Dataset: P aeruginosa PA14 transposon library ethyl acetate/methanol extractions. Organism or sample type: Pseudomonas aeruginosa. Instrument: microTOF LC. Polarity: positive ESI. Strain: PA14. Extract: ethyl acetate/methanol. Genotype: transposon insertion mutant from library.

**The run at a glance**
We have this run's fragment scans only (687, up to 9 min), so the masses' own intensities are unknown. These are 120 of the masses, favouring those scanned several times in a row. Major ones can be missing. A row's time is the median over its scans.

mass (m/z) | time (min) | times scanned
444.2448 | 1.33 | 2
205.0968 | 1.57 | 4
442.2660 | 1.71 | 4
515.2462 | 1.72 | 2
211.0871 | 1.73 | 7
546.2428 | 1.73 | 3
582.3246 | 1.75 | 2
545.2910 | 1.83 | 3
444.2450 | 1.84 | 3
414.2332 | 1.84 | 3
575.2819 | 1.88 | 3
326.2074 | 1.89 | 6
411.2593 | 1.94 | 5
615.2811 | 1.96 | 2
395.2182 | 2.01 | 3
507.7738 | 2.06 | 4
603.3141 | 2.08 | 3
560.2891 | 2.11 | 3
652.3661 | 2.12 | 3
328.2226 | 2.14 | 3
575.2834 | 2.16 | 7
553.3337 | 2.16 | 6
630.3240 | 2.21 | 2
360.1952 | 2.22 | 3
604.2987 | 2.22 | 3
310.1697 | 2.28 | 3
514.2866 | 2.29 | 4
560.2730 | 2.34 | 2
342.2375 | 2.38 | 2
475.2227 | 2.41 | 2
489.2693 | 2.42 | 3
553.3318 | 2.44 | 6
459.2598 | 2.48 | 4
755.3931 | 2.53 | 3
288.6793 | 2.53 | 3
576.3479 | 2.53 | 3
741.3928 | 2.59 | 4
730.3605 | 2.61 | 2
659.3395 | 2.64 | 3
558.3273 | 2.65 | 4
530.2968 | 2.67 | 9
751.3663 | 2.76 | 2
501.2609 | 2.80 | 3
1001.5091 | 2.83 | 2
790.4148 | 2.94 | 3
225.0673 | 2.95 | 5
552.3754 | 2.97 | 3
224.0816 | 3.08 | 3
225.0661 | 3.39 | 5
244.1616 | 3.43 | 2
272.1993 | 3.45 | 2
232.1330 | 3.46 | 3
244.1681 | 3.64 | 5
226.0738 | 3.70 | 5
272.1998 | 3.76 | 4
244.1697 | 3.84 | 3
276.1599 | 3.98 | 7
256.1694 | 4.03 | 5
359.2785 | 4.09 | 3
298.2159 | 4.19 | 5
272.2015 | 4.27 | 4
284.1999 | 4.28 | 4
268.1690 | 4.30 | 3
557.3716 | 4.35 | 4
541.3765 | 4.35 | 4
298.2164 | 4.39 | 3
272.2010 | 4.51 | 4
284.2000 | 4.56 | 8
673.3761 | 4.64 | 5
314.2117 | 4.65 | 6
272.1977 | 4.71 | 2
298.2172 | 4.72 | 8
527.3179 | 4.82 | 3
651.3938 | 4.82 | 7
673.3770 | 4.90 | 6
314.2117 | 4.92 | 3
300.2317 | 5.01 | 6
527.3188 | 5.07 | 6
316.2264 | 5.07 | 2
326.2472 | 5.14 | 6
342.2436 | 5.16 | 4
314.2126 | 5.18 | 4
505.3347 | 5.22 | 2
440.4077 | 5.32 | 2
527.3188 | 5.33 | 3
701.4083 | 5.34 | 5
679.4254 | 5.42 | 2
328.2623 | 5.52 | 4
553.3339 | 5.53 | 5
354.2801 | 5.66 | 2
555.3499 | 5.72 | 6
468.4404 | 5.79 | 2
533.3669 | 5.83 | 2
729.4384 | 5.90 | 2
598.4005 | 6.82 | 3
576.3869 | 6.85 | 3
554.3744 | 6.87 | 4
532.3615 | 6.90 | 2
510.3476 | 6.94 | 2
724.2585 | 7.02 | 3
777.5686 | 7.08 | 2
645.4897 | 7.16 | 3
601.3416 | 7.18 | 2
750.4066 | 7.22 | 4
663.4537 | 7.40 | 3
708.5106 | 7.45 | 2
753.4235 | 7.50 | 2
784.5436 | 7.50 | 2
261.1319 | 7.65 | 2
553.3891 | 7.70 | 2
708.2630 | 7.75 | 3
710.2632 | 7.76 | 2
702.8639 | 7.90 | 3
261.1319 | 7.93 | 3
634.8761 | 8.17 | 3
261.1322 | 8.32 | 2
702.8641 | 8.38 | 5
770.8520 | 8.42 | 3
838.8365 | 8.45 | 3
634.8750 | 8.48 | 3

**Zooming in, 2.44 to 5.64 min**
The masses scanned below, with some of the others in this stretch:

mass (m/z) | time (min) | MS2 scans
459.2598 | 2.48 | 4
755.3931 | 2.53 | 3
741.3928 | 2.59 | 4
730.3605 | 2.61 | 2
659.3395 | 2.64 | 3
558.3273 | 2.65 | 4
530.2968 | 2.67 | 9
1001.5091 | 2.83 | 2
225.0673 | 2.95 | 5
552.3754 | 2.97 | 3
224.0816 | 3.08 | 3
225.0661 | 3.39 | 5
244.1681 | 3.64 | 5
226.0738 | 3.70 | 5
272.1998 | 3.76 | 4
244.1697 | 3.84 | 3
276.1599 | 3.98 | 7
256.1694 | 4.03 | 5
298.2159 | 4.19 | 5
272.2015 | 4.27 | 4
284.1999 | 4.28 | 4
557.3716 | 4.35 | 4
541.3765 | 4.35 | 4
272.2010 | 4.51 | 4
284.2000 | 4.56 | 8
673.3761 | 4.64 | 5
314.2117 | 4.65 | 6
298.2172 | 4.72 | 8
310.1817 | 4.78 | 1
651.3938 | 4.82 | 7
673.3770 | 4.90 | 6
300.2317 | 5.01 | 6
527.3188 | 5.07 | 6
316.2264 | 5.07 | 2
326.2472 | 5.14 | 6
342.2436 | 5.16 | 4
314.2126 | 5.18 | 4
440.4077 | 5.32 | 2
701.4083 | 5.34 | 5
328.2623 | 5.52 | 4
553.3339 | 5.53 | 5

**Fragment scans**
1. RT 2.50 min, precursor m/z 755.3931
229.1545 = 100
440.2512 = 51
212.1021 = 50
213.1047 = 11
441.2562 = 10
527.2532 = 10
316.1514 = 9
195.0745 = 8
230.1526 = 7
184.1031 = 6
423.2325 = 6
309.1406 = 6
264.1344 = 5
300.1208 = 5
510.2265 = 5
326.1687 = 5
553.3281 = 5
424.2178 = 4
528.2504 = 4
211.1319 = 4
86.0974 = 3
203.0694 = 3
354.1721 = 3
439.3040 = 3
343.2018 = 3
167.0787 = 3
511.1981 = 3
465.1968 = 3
Ion C33H55N8O12+, likely [M+H]+ of C33H54N8O12; structure open. Estimated probability 0.96.
Fragment ions:
- 212.1021 = C9H14N3O3+
- 230.1526 = C15H20NO+
- 264.1344 = C13H18N3O3+

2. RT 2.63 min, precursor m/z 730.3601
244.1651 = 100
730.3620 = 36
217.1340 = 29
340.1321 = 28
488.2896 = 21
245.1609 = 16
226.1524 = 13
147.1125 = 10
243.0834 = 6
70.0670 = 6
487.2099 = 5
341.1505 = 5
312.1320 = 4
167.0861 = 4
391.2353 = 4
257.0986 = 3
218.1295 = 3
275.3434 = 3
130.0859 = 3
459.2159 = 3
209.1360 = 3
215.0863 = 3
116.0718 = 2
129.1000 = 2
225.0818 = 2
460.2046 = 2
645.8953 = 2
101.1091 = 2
Ion C35H52N7O8S+, likely [M+H]+ of C35H51N7O8S; structure open. Estimated probability 0.96. Likely class: Polypeptides.
Fragment ions:
- 147.1125 = C6H15N2O2+
- 217.1340 = C13H17N2O+
- 244.1651 = C11H22N3O3+
- 245.1609 = C10H21N4O3+
- 730.3620 = C35H52N7O8S+ (precursor)
Candidates for C35H51N7O8S [M+H]+, with the chance of each:
- CSCCC(NC(=O)C1CCC(=O)N1)C(=O)N1CCCC1C(=O)NC(Cc1ccccc1)C(=O)N1CCCC1C(=O)NC(CCCCN)C(=O)O (in silico) (0.22)
- other (0.78)

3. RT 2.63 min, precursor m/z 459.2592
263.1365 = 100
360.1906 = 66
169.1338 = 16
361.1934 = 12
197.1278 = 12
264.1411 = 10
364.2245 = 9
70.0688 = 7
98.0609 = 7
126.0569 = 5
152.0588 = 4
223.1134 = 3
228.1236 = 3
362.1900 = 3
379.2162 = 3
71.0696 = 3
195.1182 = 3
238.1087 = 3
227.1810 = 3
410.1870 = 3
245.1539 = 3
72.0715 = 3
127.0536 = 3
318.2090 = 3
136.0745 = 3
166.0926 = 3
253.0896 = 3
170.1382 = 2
Ion C24H35N4O5+, likely [M+H]+ of C24H34N4O5; structure open. Estimated probability 0.95. Likely class: Polypeptides.
Fragment ions:
- 98.0609 = C5H8NO+
- 169.1338 = C9H17N2O+
- 197.1278 = C10H17N2O2+
- 360.1906 = C19H26N3O4+
- 364.2245 = C19H30N3O4+
Candidates for C24H34N4O5 [M+H]+, with the chance of each:
- CC(C)C(N)C(=O)N1CCCC1C(=O)N1CCCC1C(=O)NC(Cc1ccccc1)C(=O)O (in silico) (0.23)
- other (0.77)

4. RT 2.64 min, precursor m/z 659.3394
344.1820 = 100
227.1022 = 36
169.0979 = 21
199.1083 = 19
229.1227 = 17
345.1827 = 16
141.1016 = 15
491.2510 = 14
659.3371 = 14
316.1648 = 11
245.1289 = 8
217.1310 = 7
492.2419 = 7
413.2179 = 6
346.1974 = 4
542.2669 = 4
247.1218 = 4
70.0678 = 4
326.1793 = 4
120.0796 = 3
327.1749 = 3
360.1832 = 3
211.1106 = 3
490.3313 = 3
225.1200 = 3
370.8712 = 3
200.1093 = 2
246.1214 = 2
Ion C32H47N6O9+, likely [M+H]+ of C32H46N6O9; structure open. Estimated probability 0.96.
Fragment ions:
- 141.1016 = C7H13N2O+
- 169.0979 = C8H13N2O2+
- 199.1083 = C9H15N2O3+
- 245.1289 = C14H17N2O2+
- 659.3371 = C32H47N6O9+ (precursor)
Candidates for C32H46N6O9 [M+H]+, with the chance of each:
- CC(N)C(=O)N1CCCC1C(=O)NC(Cc1ccccc1)C(=O)N1CCCC1C(=O)NC(CCC(=O)O)C(=O)NC(C(=O)O)C(C)C (in silico) (0.22)
- other (0.78)

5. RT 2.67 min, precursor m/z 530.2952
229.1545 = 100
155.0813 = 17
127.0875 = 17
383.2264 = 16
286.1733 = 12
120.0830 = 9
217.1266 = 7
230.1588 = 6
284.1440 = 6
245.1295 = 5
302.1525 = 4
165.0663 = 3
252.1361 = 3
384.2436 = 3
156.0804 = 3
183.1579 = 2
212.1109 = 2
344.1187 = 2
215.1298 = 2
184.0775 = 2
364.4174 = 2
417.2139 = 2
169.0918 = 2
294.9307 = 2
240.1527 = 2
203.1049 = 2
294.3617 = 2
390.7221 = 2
Ion C27H40N5O6+, likely [M+H]+ of C27H39N5O6; structure open. Estimated probability 0.94. Likely class: Polypeptides.
Fragment ions:
- 127.0875 = C6H11N2O+
- 155.0813 = C7H11N2O2+
- 229.1545 = C11H21N2O3+
- 284.1440 = C21H18N+
- 302.1525 = C16H20N3O3+
Candidates for C27H39N5O6 [M+H]+, with the chance of each:
- CCC(C)C(NC(=O)C1CCCN1C(=O)CNC(=O)C1CCCN1C(=O)C(N)Cc1ccccc1)C(=O)O (0.38)
- CC(C)CC(NC(=O)C1CCCN1C(=O)CNC(=O)C1CCCN1C(=O)C(N)Cc1ccccc1)C(=O)O (in silico) (0.12)
- other (0.50)

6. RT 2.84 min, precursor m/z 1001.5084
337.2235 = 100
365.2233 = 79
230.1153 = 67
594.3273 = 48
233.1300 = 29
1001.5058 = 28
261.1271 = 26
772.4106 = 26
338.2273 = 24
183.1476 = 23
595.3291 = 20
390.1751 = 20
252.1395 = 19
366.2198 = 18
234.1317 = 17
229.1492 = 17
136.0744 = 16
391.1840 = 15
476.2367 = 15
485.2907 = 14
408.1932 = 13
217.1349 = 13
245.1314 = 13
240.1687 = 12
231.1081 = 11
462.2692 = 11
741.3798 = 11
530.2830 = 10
Ion C50H69N10O12+, likely [M+H]+ of C50H68N10O12; structure open. Estimated probability 0.96.
Fragment ions:
- 217.1349 = C13H17N2O+
- 1001.5058 = C50H69N10O12+ (precursor)
Candidates for C50H68N10O12 [M+H]+, with the chance of each:
- CCC(C)C(NC(=O)C1CCCN1C(=O)CNC(=O)C1CCCN1C(=O)C(Cc1ccccc1)NC(=O)C1CCCN1C(=O)C(N)Cc1ccc(O)cc1)C(=O)N1CCCC1C(=O)NC(CC(N)=O)C(=O)O (0.48)
- other (0.52)

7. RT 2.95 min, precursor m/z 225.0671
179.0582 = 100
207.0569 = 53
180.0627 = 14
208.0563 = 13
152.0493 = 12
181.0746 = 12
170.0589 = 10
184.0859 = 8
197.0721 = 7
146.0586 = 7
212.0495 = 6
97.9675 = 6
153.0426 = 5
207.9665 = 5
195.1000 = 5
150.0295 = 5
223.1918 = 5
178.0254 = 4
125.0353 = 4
Best structure, with high confidence: phenazine-1-carboxylic acid, O=C(O)c1cccc2nc3ccccc3nc12 (C13H8N2O2, [M+H]+). Estimated probability 0.93. Likely class: Diazanaphthalenes.
Fragment ions:
- 125.0353 = C5H5N2O2+
- 152.0493 = C11H6N+
- 170.0589 = C11H8NO+
- 179.0582 = C12H7N2+
- 181.0746 = C12H9N2+
- 197.0721 = C12H9N2O+
- 207.0569 = C13H7N2O+
Candidates for C13H8N2O2 [M+H]+, with the chance of each:
- phenazine-1-carboxylic acid, O=C(O)c1cccc2nc3ccccc3nc12 (0.93)
- other (0.07)

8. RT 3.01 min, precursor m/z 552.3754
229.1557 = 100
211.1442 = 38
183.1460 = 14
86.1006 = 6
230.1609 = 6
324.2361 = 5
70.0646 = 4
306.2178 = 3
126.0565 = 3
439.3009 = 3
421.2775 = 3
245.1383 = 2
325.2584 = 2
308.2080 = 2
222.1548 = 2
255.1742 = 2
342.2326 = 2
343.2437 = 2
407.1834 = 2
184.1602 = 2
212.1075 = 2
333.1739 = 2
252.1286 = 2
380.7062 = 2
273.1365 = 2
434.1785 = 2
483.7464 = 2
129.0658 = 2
Ion C28H50N5O6+, likely [M+H]+ of C28H49N5O6; structure open. Estimated probability 0.94.
Fragment ions:
- 211.1442 = C11H19N2O2+
- 229.1557 = C11H21N2O3+
Candidates for C28H49N5O6 [M+H]+, with the chance of each:
- CC(C)CC(N)C(=O)N1CCCC1C(=O)NC(CC(C)C)C(=O)N1CCCC1C(=O)NC(CC(C)C)C(=O)O (0.33)
- CCC(C)C(N)C(=O)N1CCCC1C(=O)NC(C(=O)N1CCCC1C(=O)NC(C(=O)O)C(C)CC)C(C)CC (in silico) (0.10)
- other (0.57)

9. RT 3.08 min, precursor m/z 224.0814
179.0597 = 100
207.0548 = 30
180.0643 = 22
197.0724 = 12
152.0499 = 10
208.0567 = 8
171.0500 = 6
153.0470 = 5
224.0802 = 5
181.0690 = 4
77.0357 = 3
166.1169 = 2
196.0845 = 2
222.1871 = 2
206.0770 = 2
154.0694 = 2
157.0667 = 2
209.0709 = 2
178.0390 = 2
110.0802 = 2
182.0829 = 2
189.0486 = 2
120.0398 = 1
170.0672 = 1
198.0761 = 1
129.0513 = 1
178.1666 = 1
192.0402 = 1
Best structure, with high confidence: phenazine-1-carboxamide, NC(=O)c1cccc2nc3ccccc3nc12 (C13H9N3O, [M+H]+). Estimated probability 0.94. Likely class: Diazanaphthalenes.
Fragment ions:
- 152.0499 = C11H6N+
- 179.0597 = C12H7N2+
- 197.0724 = C12H9N2O+
- 207.0548 = C13H7N2O+
- 224.0802 = C13H10N3O+ (precursor)
Candidates for C13H9N3O [M+H]+, with the chance of each:
- phenazine-1-carboxamide, NC(=O)c1cccc2nc3ccccc3nc12 (0.94)
- other (0.06)

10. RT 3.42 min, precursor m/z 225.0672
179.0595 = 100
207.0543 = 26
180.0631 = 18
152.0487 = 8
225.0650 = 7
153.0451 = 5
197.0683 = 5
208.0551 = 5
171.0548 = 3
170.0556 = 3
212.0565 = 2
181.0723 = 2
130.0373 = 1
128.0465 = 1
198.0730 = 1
Best structure, with high confidence: phenazine-1-carboxylic acid, O=C(O)c1cccc2nc3ccccc3nc12 (C13H8N2O2, [M+H]+). Estimated probability 0.95. Likely class: Diazanaphthalenes.
Fragment ions:
- 152.0487 = C11H6N+
- 179.0595 = C12H7N2+
- 207.0543 = C13H7N2O+
- 225.0650 = C13H9N2O2+ (precursor)
Candidates for C13H8N2O2 [M+H]+, with the chance of each:
- phenazine-1-carboxylic acid, O=C(O)c1cccc2nc3ccccc3nc12 (0.95)
- other (0.05)

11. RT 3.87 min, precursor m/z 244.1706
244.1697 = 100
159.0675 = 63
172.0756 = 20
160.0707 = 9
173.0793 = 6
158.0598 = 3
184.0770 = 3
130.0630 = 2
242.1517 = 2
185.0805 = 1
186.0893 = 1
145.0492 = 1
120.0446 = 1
Best structure, with high confidence: HHQ, CCCCCCCc1cc(=O)c2ccccc2[nH]1 (C16H21NO, [M+H]+). Estimated probability 1.00. Likely class: Quinolines and derivatives.
Fragment ions:
- 158.0598 = C10H8NO+ from *Cc1cc(=O)c2ccccc2[nH]1
- 172.0756 = C11H10NO+ from *CCc1cc(=O)c2ccccc2[nH]1
- 244.1697 = C16H22NO+ (precursor)
Candidates for C16H21NO [M+H]+, with the chance of each:
- HHQ, CCCCCCCc1cc(=O)c2ccccc2[nH]1 (1.00)
- other (0.00)

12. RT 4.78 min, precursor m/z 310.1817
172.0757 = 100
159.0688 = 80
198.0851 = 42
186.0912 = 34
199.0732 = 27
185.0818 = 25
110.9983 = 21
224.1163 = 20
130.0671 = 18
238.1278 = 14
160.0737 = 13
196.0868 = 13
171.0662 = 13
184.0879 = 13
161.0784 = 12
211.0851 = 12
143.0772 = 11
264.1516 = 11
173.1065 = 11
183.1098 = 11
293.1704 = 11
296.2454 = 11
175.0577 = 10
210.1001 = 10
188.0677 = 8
Ion C18H25NNaO2+, likely [M+Na]+ of C18H25NO2; structure open. Estimated probability 0.92. Likely class: Quinolines and derivatives. Another ion of the same compound would help confirm this.
Fragment ions:
- 172.0757 = C11H10NO+
- 186.0912 = C12H12NO+
- 188.0677 = C9H11NNaO2+

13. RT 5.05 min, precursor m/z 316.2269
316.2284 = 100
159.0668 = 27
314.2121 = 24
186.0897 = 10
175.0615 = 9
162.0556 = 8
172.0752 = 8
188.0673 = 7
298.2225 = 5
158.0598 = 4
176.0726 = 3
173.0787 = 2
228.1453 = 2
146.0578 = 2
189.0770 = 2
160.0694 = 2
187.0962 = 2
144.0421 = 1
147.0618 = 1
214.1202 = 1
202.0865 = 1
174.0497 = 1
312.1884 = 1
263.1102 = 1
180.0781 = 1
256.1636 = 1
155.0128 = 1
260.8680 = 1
Ion C20H30NO2+, likely [M+H]+ of C20H29NO2; structure open. Estimated probability 0.97. Likely class: Quinolines and derivatives.
Fragment ions:
- 158.0598 = C10H8NO+
- 162.0556 = C9H8NO2+
- 172.0752 = C11H10NO+
- 176.0726 = C10H10NO2+
- 186.0897 = C12H12NO+
- 316.2284 = C20H30NO2+ (precursor)
Candidates for C20H29NO2 [M+H]+, with the chance of each:
- 1-hydroxy-2-undecylquinolin-4-one, CCCCCCCCCCCc1cc(=O)c2ccccc2n1O (0.50)
- 3-hydroxy-2-undecyl-1H-quinolin-4-one, CCCCCCCCCCCc1[nH]c2ccccc2c(=O)c1O (0.07)
- 2-decyl-1-hydroxy-3-methylquinolin-4-one, CCCCCCCCCCc1c(C)c(=O)c2ccccc2n1O (0.04)
- other (0.39)

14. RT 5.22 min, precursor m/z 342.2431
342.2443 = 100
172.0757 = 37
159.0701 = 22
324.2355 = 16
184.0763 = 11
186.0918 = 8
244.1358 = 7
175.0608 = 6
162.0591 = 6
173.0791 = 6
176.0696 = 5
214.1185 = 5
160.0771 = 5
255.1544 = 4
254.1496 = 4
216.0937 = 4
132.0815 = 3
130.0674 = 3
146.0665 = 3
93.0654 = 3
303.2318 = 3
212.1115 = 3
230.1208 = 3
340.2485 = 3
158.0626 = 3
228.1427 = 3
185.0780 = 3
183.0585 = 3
Ion C22H32NO2+, likely [M+H]+ of C22H31NO2; structure open. Estimated probability 0.94. Likely class: Quinolines and derivatives.
Fragment ions:
- 132.0815 = C9H10N+
- 160.0771 = C10H10NO+
- 172.0757 = C11H10NO+
- 176.0696 = C10H10NO2+
- 184.0763 = C12H10NO+
- 186.0918 = C12H12NO+
- 244.1358 = C15H18NO2+
- 303.2318 = C20H31O2+
- 324.2355 = C22H30NO+
- 342.2443 = C22H32NO2+ (precursor)

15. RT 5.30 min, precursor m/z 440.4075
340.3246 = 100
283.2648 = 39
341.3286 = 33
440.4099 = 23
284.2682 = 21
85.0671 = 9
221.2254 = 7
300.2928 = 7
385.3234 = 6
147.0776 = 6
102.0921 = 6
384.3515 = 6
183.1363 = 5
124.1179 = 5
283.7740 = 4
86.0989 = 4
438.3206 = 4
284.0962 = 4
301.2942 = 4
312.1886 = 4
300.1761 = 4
Ion C27H54NO3+, likely [M+H]+ of C27H53NO3; structure open. Estimated probability 0.94.
Fragment ions:
- 102.0921 = C5H12NO+
- 183.1363 = C11H19O2+
- 221.2254 = C16H29+
- 283.2648 = C18H35O2+
- 300.2928 = C18H38NO2+
- 340.3246 = C21H42NO2+
- 384.3515 = C23H46NO3+
- 440.4099 = C27H54NO3+ (precursor)
Candidates for C27H53NO3 [M+H]+, with the chance of each:
- CCCCCCCCCCCCCCCC(=O)OCCN1C(C)(C)CC(O)CC1(C)C (in silico) (0.21)
- other (0.79)

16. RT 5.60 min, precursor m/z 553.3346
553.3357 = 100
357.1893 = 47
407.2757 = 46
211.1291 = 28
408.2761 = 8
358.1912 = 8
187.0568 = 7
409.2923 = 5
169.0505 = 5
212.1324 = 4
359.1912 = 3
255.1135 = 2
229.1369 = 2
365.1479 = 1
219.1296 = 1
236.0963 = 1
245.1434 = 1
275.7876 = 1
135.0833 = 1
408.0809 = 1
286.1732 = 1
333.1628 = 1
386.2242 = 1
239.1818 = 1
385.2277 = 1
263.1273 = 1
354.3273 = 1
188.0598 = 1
Ion C28H50NaO9+, likely [M+Na]+ of C28H50O9; structure open. Estimated probability 0.97. Likely class: Fatty Acyls.
Fragment ions:
- 169.0505 = C8H9O4+
- 187.0568 = C6H12NaO5+
- 211.1291 = C10H20NaO3+
- 407.2757 = C22H40NaO5+
- 553.3357 = C28H50NaO9+ (precursor)
Candidates for C28H50O9 [M+Na]+, with the chance of each:
- CCCCCCC=CCC(CC(=O)OC(CCCCCCC)CC(=O)O)OC1OC(C)C(O)C(O)C1O (0.12)
- CCCCCCCC=CC(CC(=O)O)OC(=O)CC(CCCCCCC)OC1OC(C)C(O)C(O)C1O (in silico) (0.11)
- other (0.77)

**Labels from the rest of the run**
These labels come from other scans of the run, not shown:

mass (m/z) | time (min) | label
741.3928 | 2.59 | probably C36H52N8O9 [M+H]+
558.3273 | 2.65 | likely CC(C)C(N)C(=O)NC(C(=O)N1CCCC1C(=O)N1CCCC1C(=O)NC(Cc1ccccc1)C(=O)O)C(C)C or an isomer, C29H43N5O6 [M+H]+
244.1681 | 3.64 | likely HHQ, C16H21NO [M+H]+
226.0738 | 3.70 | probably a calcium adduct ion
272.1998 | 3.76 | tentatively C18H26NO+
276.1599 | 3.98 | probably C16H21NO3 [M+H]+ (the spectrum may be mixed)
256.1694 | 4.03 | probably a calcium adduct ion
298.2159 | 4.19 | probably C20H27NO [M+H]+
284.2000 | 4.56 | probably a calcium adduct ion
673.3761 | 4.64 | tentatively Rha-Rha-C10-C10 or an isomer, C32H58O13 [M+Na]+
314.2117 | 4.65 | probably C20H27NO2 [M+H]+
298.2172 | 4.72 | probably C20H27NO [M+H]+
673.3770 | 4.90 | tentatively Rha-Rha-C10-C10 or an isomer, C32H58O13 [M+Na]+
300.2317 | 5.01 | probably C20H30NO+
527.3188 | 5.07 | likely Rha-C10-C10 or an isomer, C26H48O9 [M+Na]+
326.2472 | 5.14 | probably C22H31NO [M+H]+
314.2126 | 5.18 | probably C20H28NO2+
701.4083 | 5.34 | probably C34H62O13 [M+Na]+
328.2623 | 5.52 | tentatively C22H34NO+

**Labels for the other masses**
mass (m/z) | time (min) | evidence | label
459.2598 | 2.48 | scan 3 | probably C24H34N4O5 [M+H]+
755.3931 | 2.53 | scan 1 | probably C33H54N8O12 [M+H]+
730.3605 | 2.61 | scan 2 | probably C35H51N7O8S [M+H]+
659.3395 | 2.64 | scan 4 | probably C32H46N6O9 [M+H]+
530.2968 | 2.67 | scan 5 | probably C27H39N5O6 [M+H]+
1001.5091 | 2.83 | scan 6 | probably C50H68N10O12 [M+H]+
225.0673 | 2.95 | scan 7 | phenazine-1-carboxylic acid, C13H8N2O2 [M+H]+
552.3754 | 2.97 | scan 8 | probably C28H49N5O6 [M+H]+
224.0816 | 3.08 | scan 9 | phenazine-1-carboxamide, C13H9N3O [M+H]+
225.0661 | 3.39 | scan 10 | phenazine-1-carboxylic acid, C13H8N2O2 [M+H]+
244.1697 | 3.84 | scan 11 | HHQ, C16H21NO [M+H]+
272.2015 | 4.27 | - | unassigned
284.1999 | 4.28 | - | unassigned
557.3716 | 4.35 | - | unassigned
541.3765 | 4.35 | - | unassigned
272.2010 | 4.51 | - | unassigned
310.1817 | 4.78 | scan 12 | probably C18H25NO2 [M+Na]+
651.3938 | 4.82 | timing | probably [M+H]+ of the molecule that gives 673.3770 (tentatively Rha-Rha-C10-C10 or an isomer)
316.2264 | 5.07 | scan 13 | probably C20H29NO2 [M+H]+
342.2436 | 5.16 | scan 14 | probably C22H31NO2 [M+H]+
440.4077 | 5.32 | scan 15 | probably C27H53NO3 [M+H]+
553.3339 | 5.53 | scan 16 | probably C28H50O9 [M+Na]+

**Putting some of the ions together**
- At 4.90 min, 2 masses probably come from one molecule, tentatively Rha-Rha-C10-C10 or an isomer (C32H58O13): 673.3770 [M+Na]+ and 651.3938 [M+H]+.